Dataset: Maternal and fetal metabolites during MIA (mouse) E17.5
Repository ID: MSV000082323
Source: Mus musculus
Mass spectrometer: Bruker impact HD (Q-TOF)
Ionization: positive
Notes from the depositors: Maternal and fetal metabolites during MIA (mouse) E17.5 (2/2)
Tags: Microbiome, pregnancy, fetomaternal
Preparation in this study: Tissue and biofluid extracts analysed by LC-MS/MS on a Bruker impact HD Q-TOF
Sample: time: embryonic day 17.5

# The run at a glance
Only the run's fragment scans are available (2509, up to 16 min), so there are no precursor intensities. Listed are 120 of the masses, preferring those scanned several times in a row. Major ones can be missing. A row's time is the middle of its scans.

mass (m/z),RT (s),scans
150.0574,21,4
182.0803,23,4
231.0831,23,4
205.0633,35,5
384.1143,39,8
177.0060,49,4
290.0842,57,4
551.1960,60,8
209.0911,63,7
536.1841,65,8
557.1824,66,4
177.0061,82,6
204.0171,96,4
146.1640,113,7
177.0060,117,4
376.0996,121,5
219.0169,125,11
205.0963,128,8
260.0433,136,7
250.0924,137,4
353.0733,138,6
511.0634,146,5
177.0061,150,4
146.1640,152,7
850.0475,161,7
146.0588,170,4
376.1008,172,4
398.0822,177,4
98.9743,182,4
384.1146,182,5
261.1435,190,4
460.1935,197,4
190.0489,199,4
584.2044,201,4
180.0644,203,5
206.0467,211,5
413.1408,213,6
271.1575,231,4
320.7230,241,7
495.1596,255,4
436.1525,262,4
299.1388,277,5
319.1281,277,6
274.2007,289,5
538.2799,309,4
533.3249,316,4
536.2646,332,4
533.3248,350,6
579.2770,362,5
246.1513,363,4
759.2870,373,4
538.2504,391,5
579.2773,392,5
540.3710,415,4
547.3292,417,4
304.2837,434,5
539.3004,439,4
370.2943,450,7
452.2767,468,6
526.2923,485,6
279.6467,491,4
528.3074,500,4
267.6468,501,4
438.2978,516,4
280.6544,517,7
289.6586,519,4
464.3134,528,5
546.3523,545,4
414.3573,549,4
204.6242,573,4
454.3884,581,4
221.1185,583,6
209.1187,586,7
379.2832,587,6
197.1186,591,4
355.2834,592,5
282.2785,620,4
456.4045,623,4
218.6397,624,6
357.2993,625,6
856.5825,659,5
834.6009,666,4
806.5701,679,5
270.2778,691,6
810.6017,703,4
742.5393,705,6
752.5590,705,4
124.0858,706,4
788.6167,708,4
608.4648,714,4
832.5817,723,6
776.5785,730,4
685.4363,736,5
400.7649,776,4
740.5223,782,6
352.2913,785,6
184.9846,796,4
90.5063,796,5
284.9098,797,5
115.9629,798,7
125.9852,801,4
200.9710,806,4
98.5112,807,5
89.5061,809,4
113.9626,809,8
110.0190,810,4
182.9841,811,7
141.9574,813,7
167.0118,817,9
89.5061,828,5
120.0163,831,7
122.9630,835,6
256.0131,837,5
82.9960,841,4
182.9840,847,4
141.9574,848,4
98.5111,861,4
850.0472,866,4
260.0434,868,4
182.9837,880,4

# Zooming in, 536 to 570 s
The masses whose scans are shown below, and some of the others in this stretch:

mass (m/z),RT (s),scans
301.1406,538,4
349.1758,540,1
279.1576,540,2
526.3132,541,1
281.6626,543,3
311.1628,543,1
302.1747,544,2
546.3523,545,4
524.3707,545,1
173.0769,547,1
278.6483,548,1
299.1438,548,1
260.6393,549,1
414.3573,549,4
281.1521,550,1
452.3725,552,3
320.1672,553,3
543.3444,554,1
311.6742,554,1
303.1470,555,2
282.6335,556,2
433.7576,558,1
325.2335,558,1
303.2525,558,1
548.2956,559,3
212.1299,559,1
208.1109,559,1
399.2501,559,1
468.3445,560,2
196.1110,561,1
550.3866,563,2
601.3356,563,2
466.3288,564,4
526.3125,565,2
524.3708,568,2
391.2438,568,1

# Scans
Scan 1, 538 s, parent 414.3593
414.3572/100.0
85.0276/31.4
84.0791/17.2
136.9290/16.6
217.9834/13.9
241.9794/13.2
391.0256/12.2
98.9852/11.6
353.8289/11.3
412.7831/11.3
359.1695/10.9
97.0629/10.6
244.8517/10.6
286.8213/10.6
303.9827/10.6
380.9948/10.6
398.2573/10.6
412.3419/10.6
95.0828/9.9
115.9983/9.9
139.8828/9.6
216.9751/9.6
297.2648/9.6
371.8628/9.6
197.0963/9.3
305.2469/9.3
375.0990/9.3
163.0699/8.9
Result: Ion formula probably C24H48NO4+. A better scan would help confirm this.

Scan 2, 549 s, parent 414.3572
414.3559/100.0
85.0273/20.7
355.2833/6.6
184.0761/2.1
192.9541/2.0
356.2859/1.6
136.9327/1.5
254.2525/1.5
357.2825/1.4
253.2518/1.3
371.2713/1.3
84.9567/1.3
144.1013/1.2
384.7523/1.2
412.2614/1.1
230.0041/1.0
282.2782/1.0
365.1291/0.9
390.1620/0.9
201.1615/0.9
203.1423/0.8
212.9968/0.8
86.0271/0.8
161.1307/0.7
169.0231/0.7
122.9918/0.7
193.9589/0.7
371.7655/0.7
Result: Level 3: CAR 17:0 | C24H47NO4 | [M+H]+. Branching and the place of the chain on the backbone are not determined.
Assigned peaks:
- m/z 85.0273 C4H5O2+
- m/z 144.1013 C7H14NO2+
- m/z 203.1423 C14H19O+
- m/z 253.2518 C17H33O+
- m/z 282.2782 C18H36NO+
- m/z 355.2833 C21H39O4+ loss of C3H9N
- m/z 414.3559 C24H48NO4+ (precursor)

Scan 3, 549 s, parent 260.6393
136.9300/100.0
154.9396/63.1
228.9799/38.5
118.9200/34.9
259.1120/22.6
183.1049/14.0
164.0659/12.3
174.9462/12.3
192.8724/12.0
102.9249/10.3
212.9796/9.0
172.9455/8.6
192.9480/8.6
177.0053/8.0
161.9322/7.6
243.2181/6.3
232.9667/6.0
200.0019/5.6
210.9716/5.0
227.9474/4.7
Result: Reads as inorganic or metal-containing ion.

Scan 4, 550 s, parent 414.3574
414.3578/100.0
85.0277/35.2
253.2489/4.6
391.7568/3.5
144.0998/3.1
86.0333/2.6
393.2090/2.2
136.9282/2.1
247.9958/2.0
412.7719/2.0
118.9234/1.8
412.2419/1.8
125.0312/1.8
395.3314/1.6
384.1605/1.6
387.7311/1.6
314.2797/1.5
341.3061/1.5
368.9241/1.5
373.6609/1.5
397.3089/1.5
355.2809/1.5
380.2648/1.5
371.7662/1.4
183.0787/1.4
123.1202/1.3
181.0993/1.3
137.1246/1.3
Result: Lipid: CAR 17:0 (C24H47NO4, [M+H]+).
Assigned peaks:
- m/z 85.0277 C4H5O2+
- m/z 355.2809 C21H39O4+ loss of C3H9N
- m/z 414.3578 C24H48NO4+ (precursor)

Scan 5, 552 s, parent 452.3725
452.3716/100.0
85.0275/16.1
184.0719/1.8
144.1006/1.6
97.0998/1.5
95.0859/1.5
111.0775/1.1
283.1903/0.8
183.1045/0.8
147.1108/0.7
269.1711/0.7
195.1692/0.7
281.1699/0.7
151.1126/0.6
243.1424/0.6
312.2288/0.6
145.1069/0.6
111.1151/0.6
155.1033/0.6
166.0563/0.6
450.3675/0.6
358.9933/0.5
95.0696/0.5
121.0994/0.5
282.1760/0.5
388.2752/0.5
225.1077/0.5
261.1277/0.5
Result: Ion formula C27H50NO4+; adduct and structure open. Likely class: Fatty Acyls.
Assigned peaks:
- m/z 85.0275 C4H5O2+
- m/z 95.0859 C7H11+
- m/z 97.0998 C7H13+
- m/z 144.1006 C7H14NO2+
- m/z 283.1903 C16H27O4+

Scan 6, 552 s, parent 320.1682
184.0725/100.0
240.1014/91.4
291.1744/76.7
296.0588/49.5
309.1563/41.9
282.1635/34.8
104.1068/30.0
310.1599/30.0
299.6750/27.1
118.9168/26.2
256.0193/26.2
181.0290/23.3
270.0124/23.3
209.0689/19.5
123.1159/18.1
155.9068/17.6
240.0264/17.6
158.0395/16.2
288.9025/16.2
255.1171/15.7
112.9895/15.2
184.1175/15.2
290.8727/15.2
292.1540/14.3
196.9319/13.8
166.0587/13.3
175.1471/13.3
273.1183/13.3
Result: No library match. No formula scored well. Fragments with one fitting formula: 123.1159 C9H15+, 104.1068 C5H14NO+.

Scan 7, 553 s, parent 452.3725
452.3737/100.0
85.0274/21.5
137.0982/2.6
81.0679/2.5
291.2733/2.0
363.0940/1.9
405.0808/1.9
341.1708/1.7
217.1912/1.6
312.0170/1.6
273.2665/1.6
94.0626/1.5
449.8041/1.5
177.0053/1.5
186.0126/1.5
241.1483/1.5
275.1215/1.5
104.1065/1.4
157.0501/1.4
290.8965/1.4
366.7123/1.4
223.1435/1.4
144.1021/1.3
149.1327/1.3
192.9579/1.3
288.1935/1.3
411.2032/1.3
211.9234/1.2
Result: Ion formula probably C27H50NO4+. Likely class: Fatty Acyls.
Assigned peaks:
- m/z 85.0274 C4H5O2+
- m/z 104.1065 C5H14NO+
- m/z 144.1021 C7H14NO2+
- m/z 452.3737 C27H50NO4+ (precursor)

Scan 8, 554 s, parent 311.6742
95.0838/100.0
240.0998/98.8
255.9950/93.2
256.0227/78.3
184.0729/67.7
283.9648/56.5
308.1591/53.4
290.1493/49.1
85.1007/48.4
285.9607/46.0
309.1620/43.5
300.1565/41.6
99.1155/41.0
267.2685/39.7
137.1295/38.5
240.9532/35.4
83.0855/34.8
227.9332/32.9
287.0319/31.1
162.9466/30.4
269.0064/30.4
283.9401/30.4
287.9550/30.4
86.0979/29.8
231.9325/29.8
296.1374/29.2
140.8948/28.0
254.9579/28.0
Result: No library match. No formula scored well. Fragments with one fitting formula: 99.1155 C7H15+, 85.1007 C6H13+, 83.0855 C6H11+.

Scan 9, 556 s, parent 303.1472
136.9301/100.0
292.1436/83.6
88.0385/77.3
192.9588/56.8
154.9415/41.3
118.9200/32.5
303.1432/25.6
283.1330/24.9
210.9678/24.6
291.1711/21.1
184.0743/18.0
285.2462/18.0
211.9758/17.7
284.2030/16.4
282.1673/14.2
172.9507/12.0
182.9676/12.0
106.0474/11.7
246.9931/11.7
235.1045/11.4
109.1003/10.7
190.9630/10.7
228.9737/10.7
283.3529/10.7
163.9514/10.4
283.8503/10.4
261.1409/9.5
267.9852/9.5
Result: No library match. No formula scored well. Fragments with one fitting formula: 109.1003 C8H13+, 88.0385 C3H6NO2+.

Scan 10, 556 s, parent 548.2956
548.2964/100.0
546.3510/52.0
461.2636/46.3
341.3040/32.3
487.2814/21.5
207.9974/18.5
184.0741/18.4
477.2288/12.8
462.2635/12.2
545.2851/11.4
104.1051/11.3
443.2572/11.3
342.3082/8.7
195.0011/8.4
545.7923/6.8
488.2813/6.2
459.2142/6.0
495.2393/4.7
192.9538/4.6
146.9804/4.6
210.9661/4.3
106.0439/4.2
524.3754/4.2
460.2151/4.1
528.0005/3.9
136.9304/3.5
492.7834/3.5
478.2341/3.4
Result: Ion formula C24H48NNaO9P+; adduct and structure open.

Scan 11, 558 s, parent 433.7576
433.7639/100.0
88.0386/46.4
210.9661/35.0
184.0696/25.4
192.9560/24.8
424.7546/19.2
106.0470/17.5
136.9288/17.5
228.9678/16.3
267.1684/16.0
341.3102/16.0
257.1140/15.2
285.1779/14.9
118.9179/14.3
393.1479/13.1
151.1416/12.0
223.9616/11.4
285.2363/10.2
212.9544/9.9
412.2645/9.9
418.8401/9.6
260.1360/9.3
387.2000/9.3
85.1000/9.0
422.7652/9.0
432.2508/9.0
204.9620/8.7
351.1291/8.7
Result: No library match. No formula scored well. Fragments with one fitting formula: 88.0386 C3H6NO2+, 85.1000 C6H13+.

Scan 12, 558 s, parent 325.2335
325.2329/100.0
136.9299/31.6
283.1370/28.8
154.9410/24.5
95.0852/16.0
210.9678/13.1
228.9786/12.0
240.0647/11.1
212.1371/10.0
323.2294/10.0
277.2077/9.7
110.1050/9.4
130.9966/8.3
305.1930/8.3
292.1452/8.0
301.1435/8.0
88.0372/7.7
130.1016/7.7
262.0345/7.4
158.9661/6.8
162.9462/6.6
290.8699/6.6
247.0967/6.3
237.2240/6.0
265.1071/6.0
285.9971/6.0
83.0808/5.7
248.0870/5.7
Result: Ion formula probably C17H34NaO4+. Another ion of the same compound would help confirm this.

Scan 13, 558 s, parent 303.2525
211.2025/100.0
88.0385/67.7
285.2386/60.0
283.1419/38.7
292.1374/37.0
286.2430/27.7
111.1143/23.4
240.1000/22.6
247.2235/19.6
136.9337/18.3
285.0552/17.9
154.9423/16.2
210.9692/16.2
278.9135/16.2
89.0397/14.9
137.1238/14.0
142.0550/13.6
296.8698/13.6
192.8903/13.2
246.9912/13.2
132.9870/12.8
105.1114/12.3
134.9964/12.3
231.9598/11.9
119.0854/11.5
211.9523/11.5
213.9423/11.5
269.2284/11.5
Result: Ion formula probably C17H35O4+. Some main peaks are unassigned, so the spectrum may be mixed.

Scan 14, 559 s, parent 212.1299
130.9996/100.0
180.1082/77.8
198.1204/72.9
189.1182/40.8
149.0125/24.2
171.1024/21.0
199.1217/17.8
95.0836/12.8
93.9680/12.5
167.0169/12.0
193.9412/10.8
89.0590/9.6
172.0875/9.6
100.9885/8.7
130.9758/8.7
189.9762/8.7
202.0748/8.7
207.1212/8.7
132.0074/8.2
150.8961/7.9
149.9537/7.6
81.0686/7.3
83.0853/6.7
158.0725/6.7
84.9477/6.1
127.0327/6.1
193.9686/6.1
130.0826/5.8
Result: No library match. No formula scored well.

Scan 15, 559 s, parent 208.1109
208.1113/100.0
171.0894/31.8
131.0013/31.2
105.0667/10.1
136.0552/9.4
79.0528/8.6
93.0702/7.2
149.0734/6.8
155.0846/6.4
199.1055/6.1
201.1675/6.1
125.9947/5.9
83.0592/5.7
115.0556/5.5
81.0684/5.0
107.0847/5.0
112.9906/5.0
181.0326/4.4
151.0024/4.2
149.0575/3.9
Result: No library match. No formula scored well. Fragments with one fitting formula: 155.0846 C12H11+, 93.0702 C7H9+.

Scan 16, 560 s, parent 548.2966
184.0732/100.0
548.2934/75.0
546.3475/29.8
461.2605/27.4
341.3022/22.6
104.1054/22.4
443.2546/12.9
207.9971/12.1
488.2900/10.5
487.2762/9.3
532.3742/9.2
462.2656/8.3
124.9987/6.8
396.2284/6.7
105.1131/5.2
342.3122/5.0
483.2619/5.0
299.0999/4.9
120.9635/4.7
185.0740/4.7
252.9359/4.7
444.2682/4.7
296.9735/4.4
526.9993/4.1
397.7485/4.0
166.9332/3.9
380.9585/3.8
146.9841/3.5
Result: Ion formula probably C24H48NNaO9P+.
Assigned peaks:
- m/z 207.9971 C3H8NNaO6P+
- m/z 299.0999 C12H21NaO5P+
- m/z 341.3022 C21H41O3+
- m/z 342.3122 C22H41NNa+
- m/z 396.2284 C21H35NO4P+
- m/z 443.2546 C23H40O6P+
- m/z 461.2605 C21H43NaO7P+ loss of C3H5NO2
- m/z 487.2762 C23H45NaO7P+ loss of CH3NO2
- m/z 548.2934 C24H48NNaO9P+ (precursor)

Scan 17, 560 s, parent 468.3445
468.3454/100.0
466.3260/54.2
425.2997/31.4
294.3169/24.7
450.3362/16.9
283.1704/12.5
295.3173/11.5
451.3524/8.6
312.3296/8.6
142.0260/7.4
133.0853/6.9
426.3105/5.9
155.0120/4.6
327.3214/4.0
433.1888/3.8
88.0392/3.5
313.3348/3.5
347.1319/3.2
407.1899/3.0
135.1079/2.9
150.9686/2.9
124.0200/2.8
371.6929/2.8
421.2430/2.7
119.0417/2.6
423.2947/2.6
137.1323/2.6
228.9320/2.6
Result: Ion formula C23H51NO6P+; adduct and structure open. A better scan would help confirm this.

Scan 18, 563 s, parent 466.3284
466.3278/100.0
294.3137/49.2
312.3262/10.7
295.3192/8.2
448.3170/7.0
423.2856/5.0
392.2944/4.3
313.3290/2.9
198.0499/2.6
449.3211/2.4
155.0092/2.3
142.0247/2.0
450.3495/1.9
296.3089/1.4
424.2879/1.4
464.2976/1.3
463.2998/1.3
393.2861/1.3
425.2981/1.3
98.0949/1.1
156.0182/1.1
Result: A weak lead: LPE O-18:1, C23H48NO6P, [M+H]+. A better scan would help confirm this.
Assigned peaks:
- m/z 155.0092 C3H8O5P+
- m/z 294.3137 C20H40N+
- m/z 423.2856 C21H44O6P+ loss of C2H5N
- m/z 448.3170 C23H47NO5P+ loss of H2O
- m/z 466.3278 C23H49NO6P+ (precursor)

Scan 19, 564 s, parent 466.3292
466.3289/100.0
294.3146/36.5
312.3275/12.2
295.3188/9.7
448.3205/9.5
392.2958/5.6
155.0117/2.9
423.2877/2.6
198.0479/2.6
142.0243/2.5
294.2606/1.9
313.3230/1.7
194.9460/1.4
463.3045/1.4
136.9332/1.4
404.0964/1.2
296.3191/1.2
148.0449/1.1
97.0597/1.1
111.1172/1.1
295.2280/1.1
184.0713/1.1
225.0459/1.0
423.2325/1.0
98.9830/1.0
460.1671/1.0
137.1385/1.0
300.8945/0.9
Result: Ion formula C23H49NO6P+; adduct and structure open. A better scan would help confirm this.

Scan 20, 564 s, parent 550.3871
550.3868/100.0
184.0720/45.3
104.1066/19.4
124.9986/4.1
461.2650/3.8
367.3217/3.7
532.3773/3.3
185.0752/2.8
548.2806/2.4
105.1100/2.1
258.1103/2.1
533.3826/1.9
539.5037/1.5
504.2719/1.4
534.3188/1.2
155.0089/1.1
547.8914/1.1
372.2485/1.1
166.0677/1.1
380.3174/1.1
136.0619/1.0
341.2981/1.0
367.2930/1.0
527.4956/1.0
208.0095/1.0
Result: Lipid: LPC 20:1 (C28H56NO7P, [M+H]+).
Assigned peaks:
- m/z 104.1066 C5H14NO+
- m/z 124.9986 C2H6O4P+
- m/z 184.0720 C5H15NO4P+
- m/z 550.3868 C28H57NO7P+ (precursor)

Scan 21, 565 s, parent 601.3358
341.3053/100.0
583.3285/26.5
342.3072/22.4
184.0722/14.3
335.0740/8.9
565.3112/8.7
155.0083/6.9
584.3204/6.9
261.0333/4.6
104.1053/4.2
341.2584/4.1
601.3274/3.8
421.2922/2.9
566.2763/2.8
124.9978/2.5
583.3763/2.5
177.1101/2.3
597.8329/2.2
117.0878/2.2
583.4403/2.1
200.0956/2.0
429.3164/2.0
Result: Ion formula C27H54O12P+; adduct and structure open. A better scan would help confirm this.

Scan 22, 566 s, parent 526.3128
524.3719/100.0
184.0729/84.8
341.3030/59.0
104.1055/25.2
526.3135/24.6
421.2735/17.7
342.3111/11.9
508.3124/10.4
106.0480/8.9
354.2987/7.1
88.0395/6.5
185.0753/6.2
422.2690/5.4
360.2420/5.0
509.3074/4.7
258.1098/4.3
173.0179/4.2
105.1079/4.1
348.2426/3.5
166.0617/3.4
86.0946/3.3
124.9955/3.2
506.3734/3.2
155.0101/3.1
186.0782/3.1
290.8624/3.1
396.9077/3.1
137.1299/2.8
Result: Ion formula C24H49NO9P+; adduct and structure open. Likely class: Glycerophospholipids. A better scan would help confirm this.
Assigned peaks:
- m/z 88.0395 C3H6NO2+
- m/z 104.1055 C5H14NO+
- m/z 184.0729 C5H15NO4P+
- m/z 258.1098 C8H21NO6P+
- m/z 341.3030 C21H41O3+
- m/z 354.2987 C21H40NO3+
- m/z 526.3135 C24H49NO9P+ (precursor)

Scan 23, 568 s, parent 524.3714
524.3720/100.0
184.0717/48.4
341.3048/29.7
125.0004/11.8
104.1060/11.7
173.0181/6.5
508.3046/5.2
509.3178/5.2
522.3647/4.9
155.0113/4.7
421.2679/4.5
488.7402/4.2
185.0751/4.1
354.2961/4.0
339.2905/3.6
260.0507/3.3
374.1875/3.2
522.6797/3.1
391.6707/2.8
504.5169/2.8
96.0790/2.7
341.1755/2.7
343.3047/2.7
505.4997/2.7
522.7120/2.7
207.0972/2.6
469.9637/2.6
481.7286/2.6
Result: LPC 18:0, C26H54NO7P, [M+H]+; lysophosphatidylcholine by its class-specific fragments.
Assigned peaks:
- m/z 104.1060 C5H14NO+
- m/z 184.0717 C5H15NO4P+
- m/z 341.3048 C21H41O3+
- m/z 421.2679 C21H42O6P+
- m/z 524.3720 C26H55NO7P+ (precursor)

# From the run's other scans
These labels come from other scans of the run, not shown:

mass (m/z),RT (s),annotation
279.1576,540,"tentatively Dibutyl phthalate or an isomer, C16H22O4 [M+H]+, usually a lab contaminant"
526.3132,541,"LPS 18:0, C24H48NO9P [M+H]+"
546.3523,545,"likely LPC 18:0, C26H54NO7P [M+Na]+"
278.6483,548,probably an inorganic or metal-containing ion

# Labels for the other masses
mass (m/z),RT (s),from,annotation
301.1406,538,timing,"probably [M+Na]+ of the molecule that gives 279.1576 (tentatively Dibutyl phthalate or an isomer), usually a lab contaminant"
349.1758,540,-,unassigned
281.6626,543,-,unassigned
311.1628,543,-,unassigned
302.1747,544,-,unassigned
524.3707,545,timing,probably [M+H]+ of the molecule that gives 546.3523 (likely LPC 18:0)
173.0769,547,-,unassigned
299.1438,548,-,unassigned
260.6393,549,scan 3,probably an inorganic or metal-containing ion
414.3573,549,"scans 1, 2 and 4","CAR 17:0, C24H47NO4 [M+H]+"
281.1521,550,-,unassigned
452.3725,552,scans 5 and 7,C27H50NO4+
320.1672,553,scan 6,unassigned
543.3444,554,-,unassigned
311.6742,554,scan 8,unassigned
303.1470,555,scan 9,unassigned
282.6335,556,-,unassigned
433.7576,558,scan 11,unassigned
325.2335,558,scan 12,tentatively C17H34NaO4+
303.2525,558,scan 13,tentatively C17H35O4+ (the spectrum may be mixed)
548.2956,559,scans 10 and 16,probably C24H48NNaO9P+
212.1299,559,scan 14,unassigned
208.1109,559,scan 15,unassigned
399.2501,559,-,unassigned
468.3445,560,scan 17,probably C23H51NO6P+
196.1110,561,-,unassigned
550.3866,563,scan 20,"LPC 20:1, C28H56NO7P [M+H]+"
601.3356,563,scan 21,probably C27H54O12P+
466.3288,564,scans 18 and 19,"tentatively LPE O-18:1, C23H48NO6P [M+H]+"
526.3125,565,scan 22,probably C24H49NO9P+
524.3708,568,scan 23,"LPC 18:0, C26H54NO7P [M+H]+"
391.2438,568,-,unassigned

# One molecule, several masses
- At 540 s, 2 masses probably come from one molecule, tentatively Dibutyl phthalate or an isomer (C16H22O4), usually a lab contaminant: 279.1576 [M+H]+ and 301.1406 [M+Na]+.
- At 545 s, 2 masses probably come from one molecule, likely LPC 18:0 (C26H54NO7P): 546.3523 [M+Na]+ and 524.3707 [M+H]+.